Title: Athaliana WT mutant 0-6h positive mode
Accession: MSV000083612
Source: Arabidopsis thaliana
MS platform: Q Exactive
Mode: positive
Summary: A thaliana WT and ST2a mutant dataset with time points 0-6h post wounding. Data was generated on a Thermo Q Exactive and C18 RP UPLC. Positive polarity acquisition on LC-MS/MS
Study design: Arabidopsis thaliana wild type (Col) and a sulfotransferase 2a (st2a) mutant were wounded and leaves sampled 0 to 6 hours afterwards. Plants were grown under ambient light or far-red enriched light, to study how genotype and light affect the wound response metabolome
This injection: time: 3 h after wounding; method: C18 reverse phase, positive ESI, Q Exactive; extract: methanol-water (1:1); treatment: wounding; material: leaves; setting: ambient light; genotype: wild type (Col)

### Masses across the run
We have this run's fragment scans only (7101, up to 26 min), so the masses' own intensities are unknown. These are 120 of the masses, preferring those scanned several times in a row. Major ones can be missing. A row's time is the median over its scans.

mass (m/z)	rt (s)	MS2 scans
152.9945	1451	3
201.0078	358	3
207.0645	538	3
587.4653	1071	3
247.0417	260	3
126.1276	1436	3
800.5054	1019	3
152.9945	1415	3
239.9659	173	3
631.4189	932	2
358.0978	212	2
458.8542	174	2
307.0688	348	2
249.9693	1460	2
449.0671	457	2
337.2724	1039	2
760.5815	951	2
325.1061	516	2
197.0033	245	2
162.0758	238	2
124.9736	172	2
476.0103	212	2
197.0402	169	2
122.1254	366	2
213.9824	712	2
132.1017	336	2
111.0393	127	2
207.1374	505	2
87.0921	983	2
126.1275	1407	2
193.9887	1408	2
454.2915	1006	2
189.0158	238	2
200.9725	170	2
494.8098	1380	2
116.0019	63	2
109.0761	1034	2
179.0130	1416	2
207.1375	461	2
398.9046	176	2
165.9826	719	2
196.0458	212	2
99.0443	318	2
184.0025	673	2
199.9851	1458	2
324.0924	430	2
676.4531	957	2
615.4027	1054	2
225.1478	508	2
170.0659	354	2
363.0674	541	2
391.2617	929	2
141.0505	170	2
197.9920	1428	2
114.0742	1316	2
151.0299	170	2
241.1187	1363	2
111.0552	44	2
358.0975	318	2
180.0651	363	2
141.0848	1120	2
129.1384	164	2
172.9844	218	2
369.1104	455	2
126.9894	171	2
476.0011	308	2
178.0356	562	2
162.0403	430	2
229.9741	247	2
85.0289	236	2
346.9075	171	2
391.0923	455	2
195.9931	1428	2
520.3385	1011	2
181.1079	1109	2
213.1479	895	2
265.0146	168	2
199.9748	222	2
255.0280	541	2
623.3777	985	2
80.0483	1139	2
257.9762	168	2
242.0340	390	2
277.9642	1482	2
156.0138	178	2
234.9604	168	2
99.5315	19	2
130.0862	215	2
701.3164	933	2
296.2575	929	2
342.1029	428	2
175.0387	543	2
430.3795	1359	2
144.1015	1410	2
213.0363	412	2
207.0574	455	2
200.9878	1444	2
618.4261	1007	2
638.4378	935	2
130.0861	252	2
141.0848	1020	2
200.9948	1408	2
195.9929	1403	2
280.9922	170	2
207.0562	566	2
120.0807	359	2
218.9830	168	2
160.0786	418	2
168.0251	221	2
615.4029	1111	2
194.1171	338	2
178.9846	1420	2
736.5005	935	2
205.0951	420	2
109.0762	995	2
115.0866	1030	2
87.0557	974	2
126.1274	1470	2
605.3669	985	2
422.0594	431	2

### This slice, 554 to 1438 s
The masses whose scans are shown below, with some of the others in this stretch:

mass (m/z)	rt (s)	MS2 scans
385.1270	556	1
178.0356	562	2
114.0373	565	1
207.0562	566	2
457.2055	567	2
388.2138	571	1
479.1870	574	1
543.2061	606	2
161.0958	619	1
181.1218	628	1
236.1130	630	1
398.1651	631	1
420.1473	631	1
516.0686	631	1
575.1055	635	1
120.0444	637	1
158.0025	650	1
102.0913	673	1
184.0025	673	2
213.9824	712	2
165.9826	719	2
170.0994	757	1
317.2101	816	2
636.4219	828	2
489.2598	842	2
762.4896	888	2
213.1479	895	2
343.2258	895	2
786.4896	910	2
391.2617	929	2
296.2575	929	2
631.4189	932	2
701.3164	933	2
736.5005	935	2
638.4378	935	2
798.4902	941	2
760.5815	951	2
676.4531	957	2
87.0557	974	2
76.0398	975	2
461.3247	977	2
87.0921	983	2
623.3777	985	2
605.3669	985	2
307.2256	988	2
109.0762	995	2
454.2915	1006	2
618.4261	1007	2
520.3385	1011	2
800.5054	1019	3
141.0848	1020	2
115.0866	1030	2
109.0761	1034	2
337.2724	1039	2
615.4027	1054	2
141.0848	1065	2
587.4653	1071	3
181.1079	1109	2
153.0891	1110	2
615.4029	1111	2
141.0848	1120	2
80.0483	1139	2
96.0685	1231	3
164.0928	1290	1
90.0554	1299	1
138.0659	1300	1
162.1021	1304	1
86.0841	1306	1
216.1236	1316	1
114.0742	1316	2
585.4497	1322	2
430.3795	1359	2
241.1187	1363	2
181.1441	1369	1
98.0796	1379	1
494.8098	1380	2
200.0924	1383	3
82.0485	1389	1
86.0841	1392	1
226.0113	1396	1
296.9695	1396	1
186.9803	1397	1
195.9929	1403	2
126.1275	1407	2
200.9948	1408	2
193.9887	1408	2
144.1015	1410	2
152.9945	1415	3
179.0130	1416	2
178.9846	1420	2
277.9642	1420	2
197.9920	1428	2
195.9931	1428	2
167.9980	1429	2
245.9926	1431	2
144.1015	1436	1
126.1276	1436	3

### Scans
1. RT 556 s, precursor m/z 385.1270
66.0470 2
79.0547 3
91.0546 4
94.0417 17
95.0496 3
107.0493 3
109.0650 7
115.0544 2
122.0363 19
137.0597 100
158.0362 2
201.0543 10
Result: Ion formula probably C21H21O7+.
Peaks:
- 91.0546 C7H7+
- 94.0417 C6H6O+•
- 109.0650 C7H9O+
- 122.0363 C7H6O2+•
- 137.0597 C8H9O2+
- 201.0543 C12H9O3+

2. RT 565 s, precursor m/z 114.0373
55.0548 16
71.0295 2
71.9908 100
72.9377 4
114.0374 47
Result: The ion is C5H8NS+. May be an in-source fragment.
Peaks:
- 55.0548 C4H7+ (CHNS lost)
- 71.9908 C2H2NS+ (C3H6 lost)
- 114.0374 precursor

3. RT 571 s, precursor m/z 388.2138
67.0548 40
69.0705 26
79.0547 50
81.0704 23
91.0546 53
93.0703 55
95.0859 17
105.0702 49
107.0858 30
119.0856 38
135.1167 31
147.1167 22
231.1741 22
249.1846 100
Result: The ion is C19H34NO5S+.
Peaks:
- 67.0548 C5H7+
- 69.0705 C5H9+
- 79.0547 C6H7+
- 81.0704 C6H9+
- 91.0546 C7H7+
- 93.0703 C7H9+
- 95.0859 C7H11+
- 105.0702 C8H9+
- 107.0858 C8H11+
- 119.0856 C9H11+
- 135.1167 C10H15+
- 147.1167 C11H15+
- 231.1741 C16H23O+
- 249.1846 C16H25O2+

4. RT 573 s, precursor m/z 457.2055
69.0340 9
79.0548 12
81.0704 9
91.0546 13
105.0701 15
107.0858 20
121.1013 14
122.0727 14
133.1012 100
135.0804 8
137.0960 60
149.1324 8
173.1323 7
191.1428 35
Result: The ion is C22H33O10+. Class: Fatty Acyls.
Peaks:
- 69.0340 C4H5O+
- 79.0548 C6H7+
- 81.0704 C6H9+
- 91.0546 C7H7+
- 105.0701 C8H9+
- 107.0858 C8H11+
- 121.1013 C9H13+
- 122.0727 C8H10O+•
- 133.1012 C10H13+
- 135.0804 C9H11O+
- 137.0960 C9H13O+
- 149.1324 C11H17+
- 173.1323 C13H17+
- 191.1428 C13H19O+

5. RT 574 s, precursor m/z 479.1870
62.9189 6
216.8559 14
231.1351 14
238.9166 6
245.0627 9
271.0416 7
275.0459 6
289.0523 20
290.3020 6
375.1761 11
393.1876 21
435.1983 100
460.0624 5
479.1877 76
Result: The ion is C22H32NaO10+. This ion alone may not settle the call.

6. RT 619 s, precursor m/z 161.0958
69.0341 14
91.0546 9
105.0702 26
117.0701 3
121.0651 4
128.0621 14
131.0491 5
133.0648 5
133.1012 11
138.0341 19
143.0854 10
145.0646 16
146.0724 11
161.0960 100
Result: The ion is C11H13O+.
Peaks:
- 69.0341 C4H5O+ (C7H8 lost)
- 91.0546 C7H7+ (C4H6O lost)
- 105.0702 C8H9+ (C3H4O lost)
- 117.0701 C9H9+ (C2H4O lost)
- 121.0651 C8H9O+ (C3H4 lost)
- 128.0621 C10H8+•
- 131.0491 C9H7O+ (C2H6 lost)
- 133.0648 C9H9O+ (C2H4 lost)
- 133.1012 C10H13+ (CO lost)
- 143.0854 C11H11+ (H2O lost)
- 145.0646 C10H9O+ (CH4 lost)
- 146.0724 C10H10O+•
- 161.0960 precursor

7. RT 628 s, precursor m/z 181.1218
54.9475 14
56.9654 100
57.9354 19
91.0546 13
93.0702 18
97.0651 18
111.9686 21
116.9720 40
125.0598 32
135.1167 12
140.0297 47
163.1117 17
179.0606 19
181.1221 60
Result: Likely formula C11H16O2 ([M+H]+, ion C11H17O2+). Some main peaks are unassigned, so the spectrum may be mixed.

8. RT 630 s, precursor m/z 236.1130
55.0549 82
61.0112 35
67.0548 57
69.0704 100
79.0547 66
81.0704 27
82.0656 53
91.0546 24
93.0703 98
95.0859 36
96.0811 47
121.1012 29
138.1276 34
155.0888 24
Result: Ion formula probably C10H22NOS2+.
Peaks:
- 55.0549 C4H7+
- 61.0112 C2H5S+
- 67.0548 C5H7+
- 69.0704 C5H9+
- 79.0547 C6H7+
- 81.0704 C6H9+
- 82.0656 C5H8N+
- 91.0546 C7H7+
- 93.0703 C7H9+
- 95.0859 C7H11+
- 96.0811 C6H10N+
- 121.1012 C9H13+
- 138.1276 C9H16N+
- 155.0888 C9H15S+
Chance of each structure for C10H21NOS2 [M+H]+:
- 9-[(methylthio)nonyl]thiohydroximic acid, CSCCCCCCCCC(S)=NO, p=0.24
- other, p=0.76

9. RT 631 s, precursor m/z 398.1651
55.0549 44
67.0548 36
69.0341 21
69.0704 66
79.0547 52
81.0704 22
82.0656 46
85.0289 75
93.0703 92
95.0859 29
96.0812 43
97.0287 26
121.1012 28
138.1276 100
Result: [M+H]+ of C16H31NO6S2; a weak lead is 8-methylthiooctylglucosinolate, CSCCCCCCCCC(=NO)SC1OC(CO)C(O)C(O)C1O or something close to it. Class: Organooxygen compounds.
Peaks:
- 55.0549 C4H7+
- 67.0548 C5H7+
- 69.0341 C4H5O+
- 69.0704 C5H9+
- 79.0547 C6H7+
- 81.0704 C6H9+
- 82.0656 C5H8N+
- 85.0289 C4H5O2+
- 93.0703 C7H9+
- 95.0859 C7H11+
- 96.0812 C6H10N+
- 97.0287 C5H5O2+
- 121.1012 C9H13+
- 138.1276 C9H16N+
Chance of each structure for C16H31NO6S2 [M+H]+:
- 8-methylthiooctylglucosinolate, CSCCCCCCCCC(=NO)SC1OC(CO)C(O)C(O)C1O, p=0.16
- other, p=0.84

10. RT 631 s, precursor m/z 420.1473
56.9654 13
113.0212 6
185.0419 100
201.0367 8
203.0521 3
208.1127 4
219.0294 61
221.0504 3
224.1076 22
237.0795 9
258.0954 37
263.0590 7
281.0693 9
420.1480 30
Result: Appears at about the same time as scan 9, and the two masses fit one molecule, C16H31NO6S2, as [M+H]+ there and [M+Na]+ here. [M+Na]+ of C16H31NO6S2; probably 8-methylthiooctylglucosinolate, CSCCCCCCCCC(=NO)SC1OC(CO)C(O)C(O)C1O or a near isomer. Class: Organooxygen compounds.
Peaks:
- 113.0212 C3H6NaO3+
- 237.0795 C9H17O5S+
- 263.0590 C10H15O6S+
- 420.1480 precursor
Chance of each structure for C16H31NO6S2 [M+Na]+:
- 8-methylthiooctylglucosinolate, CSCCCCCCCCC(=NO)SC1OC(CO)C(O)C(O)C1O, p=0.26
- other, p=0.74

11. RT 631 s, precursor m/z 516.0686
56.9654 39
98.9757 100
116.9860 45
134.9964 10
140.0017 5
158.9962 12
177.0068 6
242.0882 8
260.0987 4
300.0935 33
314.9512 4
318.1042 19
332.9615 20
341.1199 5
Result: Likely calcium adduct ion: CaC18H23N3O10Cl+.

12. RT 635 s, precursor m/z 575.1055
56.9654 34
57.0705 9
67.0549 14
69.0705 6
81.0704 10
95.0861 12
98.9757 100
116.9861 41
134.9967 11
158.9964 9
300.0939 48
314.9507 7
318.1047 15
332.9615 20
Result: Fragments with one fitting formula: 95.0861 C7H11+, 81.0704 C6H9+, 69.0705 C5H9+, 67.0549 C5H7+, 57.0705 C4H9+.

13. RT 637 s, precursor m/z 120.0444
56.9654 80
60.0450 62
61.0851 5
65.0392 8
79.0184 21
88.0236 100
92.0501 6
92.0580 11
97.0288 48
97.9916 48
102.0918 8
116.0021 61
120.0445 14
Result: Fragments with one fitting formula: 92.0501 C6H6N+, 79.0184 C5H3O+, 65.0392 C5H5+.

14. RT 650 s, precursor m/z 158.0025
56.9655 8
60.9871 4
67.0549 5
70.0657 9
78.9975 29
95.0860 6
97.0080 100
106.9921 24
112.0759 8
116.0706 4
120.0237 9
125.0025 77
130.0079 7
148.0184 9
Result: Not annotated.

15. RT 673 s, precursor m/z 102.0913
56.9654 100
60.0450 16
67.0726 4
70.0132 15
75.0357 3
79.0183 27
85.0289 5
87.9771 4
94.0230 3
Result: Ion formula probably C5H12NO+. May be an in-source fragment. Some main peaks are unassigned, so the spectrum may be mixed.

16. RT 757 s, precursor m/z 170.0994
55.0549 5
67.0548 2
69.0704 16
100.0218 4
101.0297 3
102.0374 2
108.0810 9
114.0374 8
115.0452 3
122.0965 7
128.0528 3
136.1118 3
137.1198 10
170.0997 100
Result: The ion is C9H16NS+. May be an in-source fragment.
Peaks:
- 55.0549 C4H7+
- 67.0548 C5H7+
- 69.0704 C5H9+
- 100.0218 C4H6NS+ (C5H10 lost)
- 102.0374 C4H8NS+ (C5H8 lost)
- 108.0810 C7H10N+ (C2H6S lost)
- 114.0374 C5H8NS+ (C4H8 lost)
- 122.0965 C8H12N+ (CH4S lost)
- 128.0528 C6H10NS+ (C3H6 lost)
- 136.1118 C9H14N+ (H2S lost)
- 170.0997 precursor

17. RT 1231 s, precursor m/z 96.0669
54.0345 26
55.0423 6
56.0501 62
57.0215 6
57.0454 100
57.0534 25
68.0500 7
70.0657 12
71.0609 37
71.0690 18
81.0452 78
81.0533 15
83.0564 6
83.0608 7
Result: Fragments with one fitting formula: 83.0608 C4H7N2+, 81.0452 C4H5N2+, 68.0500 C4H6N+, 57.0454 C2H5N2+, 56.0501 C3H6N+, 54.0345 C3H4N+.

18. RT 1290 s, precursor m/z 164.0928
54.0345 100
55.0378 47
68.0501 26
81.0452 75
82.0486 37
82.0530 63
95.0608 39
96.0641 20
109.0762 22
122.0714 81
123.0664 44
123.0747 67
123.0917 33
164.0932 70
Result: Tentative formulas, best first: C7H10N5+ 0.89. The first would be C7H9N5 as [M+H]+. Under C7H10N5+: fragment formulas: 123.0664 C5H7N4+, 122.0714 C6H8N3+, 109.0762 C6H9N2+, 95.0608 C5H7N2+, 81.0452 C4H5N2+, 68.0501 C4H6N+, 54.0345 C3H4N+.

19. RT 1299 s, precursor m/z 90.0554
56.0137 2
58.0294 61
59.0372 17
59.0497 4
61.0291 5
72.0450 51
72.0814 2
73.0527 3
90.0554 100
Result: Likely formula C3H7NO2 ([M+H]+, ion C3H8NO2+).
Peaks:
- 58.0294 C2H4NO+ (CH4O lost)
- 61.0291 C2H5O2+ (CH3N lost)
- 72.0450 C3H6NO+ (H2O lost)
- 90.0554 precursor
Chance of each structure for C3H7NO2 [M+H]+:
- Alanine, CC(N)C(=O)O, p=0.22
- methoxyacetamide, COCC(N)=O, p=0.03
- 2-aminocyclopropane-1,1-diol, NC1CC1(O)O, p=0.03
- other, p=0.72

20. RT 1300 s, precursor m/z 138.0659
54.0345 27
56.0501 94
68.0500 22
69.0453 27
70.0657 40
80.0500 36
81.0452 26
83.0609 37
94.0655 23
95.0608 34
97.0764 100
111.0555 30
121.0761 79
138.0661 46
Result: The ion is C6H8N3O+.
Peaks:
- 54.0345 C3H4N+ (C3H4N2O lost)
- 56.0501 C3H6N+ (C3H2N2O lost)
- 68.0500 C4H6N+ (C2H2N2O lost)
- 69.0453 C3H5N2+ (C3H3NO lost)
- 70.0657 C4H8N+ (C2N2O lost)
- 80.0500 C5H6N+ (CH2N2O lost)
- 81.0452 C4H5N2+ (C2H3NO lost)
- 83.0609 C4H7N2+ (C2HNO lost)
- 95.0608 C5H7N2+ (HNCO lost)
- 111.0555 C5H7N2O+ (HCN lost)
- 138.0661 precursor

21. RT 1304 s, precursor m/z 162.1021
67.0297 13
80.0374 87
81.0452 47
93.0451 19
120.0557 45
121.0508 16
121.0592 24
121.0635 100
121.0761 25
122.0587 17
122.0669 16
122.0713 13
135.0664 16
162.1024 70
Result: The ion is C9H12N3+.
Peaks:
- 67.0297 C3H3N2+ (C6H9N lost)
- 80.0374 C4H4N2+•
- 81.0452 C4H5N2+ (C5H7N lost)
- 93.0451 C5H5N2+ (C4H7N lost)
- 120.0557 C6H6N3+ (C3H6 lost)
- 121.0635 C6H7N3+•
- 121.0761 C7H9N2+ (C2H3N lost)
- 122.0713 C6H8N3+ (C3H4 lost)
- 162.1024 precursor

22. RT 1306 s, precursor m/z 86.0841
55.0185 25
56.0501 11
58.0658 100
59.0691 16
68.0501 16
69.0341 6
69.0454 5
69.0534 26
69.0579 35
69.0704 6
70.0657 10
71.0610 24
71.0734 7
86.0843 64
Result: Precursor loses NH3 to 69.0579. Fragments with one fitting formula: 71.0610 C3H7N2+, 70.0657 C4H8N+, 58.0658 C3H8N+, 56.0501 C3H6N+.

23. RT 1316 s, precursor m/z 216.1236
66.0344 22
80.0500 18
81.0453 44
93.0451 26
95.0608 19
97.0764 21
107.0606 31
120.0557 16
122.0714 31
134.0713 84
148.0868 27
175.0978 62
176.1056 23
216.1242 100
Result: The ion is C11H14N5+. This scan alone may not settle the call.
Peaks:
- 66.0344 C4H4N+
- 80.0500 C5H6N+
- 81.0453 C4H5N2+
- 93.0451 C5H5N2+
- 95.0608 C5H7N2+
- 97.0764 C5H9N2+
- 107.0606 C6H7N2+
- 120.0557 C6H6N3+ (C5H8N2 lost)
- 122.0714 C6H8N3+ (C5H6N2 lost)
- 134.0713 C7H8N3+ (C4H6N2 lost)
- 148.0868 C8H10N3+ (C3H4N2 lost)
- 175.0978 C9H11N4+ (C2H3N lost)
- 176.1056 C9H12N4+•
- 216.1242 precursor

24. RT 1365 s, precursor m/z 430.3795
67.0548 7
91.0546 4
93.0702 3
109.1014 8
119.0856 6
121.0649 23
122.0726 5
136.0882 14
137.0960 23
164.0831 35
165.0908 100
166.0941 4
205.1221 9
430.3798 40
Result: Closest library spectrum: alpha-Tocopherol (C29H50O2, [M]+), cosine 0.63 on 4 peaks; too weak to name it. Fragments with one fitting formula: 121.0649 C8H9O+, 119.0856 C9H11+, 109.1014 C8H13+, 67.0548 C5H7+.

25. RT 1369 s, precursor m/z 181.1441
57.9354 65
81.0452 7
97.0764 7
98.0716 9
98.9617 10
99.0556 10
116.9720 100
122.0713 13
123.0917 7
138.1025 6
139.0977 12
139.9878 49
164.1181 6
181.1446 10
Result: The ion is C9H17N4+. This ion alone may not settle the call. Some main peaks are unassigned, so the spectrum may be mixed.

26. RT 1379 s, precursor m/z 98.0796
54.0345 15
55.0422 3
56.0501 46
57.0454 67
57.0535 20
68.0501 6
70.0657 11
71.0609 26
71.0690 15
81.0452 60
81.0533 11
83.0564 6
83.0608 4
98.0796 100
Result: Precursor loses NH3 to 81.0533, HCN to 71.0690.

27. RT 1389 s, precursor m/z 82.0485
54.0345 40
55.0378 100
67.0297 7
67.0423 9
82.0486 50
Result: Precursor loses HCN to 55.0378.

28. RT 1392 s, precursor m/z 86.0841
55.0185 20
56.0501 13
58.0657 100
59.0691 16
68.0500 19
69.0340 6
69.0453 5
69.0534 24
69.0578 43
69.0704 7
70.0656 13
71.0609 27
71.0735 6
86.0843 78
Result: Precursor loses NH3 to 69.0578. Fragments with one fitting formula: 71.0609 C3H7N2+, 70.0656 C4H8N+, 58.0657 C3H8N+, 56.0501 C3H6N+.

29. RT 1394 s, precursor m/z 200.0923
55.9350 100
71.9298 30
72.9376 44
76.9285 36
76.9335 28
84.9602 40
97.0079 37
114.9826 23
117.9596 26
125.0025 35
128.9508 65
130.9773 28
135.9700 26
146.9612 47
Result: The ion is C10H10N5+. This scan alone may not settle the call. Some main peaks are unassigned, so the spectrum may be mixed.

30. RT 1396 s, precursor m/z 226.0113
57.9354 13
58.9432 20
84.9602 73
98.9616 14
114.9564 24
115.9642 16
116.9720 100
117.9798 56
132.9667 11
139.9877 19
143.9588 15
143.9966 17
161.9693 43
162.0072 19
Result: Likely inorganic or metal-containing ion.

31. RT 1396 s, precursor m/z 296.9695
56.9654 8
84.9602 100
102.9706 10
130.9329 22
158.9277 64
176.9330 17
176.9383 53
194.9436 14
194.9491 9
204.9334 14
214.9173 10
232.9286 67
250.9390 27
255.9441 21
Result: Likely inorganic or metal-containing ion.

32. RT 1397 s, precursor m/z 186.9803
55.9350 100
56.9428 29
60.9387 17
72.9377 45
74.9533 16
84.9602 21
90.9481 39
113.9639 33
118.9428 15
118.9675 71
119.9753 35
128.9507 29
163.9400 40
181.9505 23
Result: Likely inorganic or metal-containing ion.

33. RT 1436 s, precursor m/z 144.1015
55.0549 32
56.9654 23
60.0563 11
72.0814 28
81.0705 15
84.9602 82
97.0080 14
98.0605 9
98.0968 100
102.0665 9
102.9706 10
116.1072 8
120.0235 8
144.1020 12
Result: The ion is C7H14NO2+. Class: Carboxylic acids and derivatives.
Peaks:
- 55.0549 C4H7+ (C3H7NO2 lost)
- 72.0814 C4H10N+ (C3H4O2 lost)
- 81.0705 C6H9+ (CH5NO2 lost)
- 98.0605 C5H8NO+ (C2H6O lost)
- 98.0968 C6H12N+ (CH2O2 lost)
- 116.1072 C6H14NO+ (CO lost)
- 144.1020 precursor

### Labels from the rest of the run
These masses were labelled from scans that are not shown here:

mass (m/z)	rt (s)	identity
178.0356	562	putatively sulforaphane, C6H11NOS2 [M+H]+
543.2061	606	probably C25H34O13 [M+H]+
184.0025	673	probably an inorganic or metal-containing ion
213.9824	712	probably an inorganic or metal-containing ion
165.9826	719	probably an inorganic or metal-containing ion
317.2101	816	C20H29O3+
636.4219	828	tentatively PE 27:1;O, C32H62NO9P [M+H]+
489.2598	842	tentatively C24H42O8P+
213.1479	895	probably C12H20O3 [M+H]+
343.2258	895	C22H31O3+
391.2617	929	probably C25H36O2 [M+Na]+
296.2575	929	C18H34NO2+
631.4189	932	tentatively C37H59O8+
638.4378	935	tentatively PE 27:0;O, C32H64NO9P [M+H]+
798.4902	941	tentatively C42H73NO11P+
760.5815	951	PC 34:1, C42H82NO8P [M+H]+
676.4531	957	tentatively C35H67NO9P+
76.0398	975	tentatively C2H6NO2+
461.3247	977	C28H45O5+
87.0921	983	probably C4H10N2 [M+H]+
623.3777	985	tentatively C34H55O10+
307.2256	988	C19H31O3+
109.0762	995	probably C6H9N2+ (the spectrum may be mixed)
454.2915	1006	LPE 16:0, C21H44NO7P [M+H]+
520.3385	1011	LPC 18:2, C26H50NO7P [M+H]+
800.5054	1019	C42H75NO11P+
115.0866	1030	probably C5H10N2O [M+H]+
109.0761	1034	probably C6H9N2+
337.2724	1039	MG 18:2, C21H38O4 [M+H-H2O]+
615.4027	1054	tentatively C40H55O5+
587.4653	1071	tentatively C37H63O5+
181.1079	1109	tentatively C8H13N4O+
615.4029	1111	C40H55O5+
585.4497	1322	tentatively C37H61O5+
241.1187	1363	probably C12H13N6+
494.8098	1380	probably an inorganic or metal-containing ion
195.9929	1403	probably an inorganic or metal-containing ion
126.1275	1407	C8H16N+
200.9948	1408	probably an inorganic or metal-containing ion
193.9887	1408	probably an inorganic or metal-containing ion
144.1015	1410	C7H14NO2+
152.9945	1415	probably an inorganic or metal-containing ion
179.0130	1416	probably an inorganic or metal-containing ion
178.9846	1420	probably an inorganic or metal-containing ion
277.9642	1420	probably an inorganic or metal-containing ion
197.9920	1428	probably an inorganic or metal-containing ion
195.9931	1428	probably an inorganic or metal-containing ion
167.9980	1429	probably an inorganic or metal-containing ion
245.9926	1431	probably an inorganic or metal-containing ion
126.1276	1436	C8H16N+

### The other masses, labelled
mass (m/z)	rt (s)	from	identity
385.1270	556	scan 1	tentatively C21H21O7+
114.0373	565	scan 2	C5H8NS+
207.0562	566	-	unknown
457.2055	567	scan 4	C22H33O10+
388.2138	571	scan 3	C19H34NO5S+
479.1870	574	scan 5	probably C22H32NaO10+
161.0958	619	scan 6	C11H13O+
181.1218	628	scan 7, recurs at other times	probably C11H16O2 [M+H]+ (the spectrum may be mixed) (perhaps background, or a peak's tail)
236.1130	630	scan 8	tentatively C10H22NOS2+
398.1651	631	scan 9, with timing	probably [M+H]+ of the molecule that gives 420.1473 (likely 8-methylthiooctylglucosinolate or an isomer)
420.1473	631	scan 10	likely 8-methylthiooctylglucosinolate or an isomer, C16H31NO6S2 [M+Na]+
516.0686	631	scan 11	probably a calcium adduct ion
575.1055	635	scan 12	unknown
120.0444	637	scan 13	unknown
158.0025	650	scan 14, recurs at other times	unknown (perhaps background, or a peak's tail)
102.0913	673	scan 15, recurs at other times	tentatively C5H12NO+ (the spectrum may be mixed) (perhaps background, or a peak's tail)
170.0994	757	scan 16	C9H16NS+
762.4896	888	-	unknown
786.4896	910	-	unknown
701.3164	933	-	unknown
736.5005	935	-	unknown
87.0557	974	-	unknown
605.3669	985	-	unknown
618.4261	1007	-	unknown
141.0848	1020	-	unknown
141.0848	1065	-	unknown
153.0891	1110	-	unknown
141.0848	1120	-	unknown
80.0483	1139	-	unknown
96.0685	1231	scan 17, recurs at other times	unknown (perhaps background, or a peak's tail)
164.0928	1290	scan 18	unknown
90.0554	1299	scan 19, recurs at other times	probably C3H7NO2 [M+H]+ (perhaps background, or a peak's tail)
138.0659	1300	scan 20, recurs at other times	C6H8N3O+ (perhaps background, or a peak's tail)
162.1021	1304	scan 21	C9H12N3+
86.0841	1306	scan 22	unknown
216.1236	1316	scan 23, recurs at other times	probably C11H14N5+ (perhaps background, or a peak's tail)
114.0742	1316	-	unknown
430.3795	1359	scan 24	unknown
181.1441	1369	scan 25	probably C9H17N4+ (the spectrum may be mixed)
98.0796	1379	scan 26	unknown
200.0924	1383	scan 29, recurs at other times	probably C10H10N5+ (the spectrum may be mixed) (perhaps background, or a peak's tail)
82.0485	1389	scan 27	unknown
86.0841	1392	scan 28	unknown
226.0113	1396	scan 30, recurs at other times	probably an inorganic or metal-containing ion (perhaps background, or a peak's tail)
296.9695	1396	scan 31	probably an inorganic or metal-containing ion
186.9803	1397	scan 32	probably an inorganic or metal-containing ion
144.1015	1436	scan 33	C7H14NO2+

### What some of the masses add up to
- At 631 s, 2 masses probably come from one molecule, likely 8-methylthiooctylglucosinolate or an isomer (C16H31NO6S2): 420.1473 [M+Na]+ and 398.1651 [M+H]+.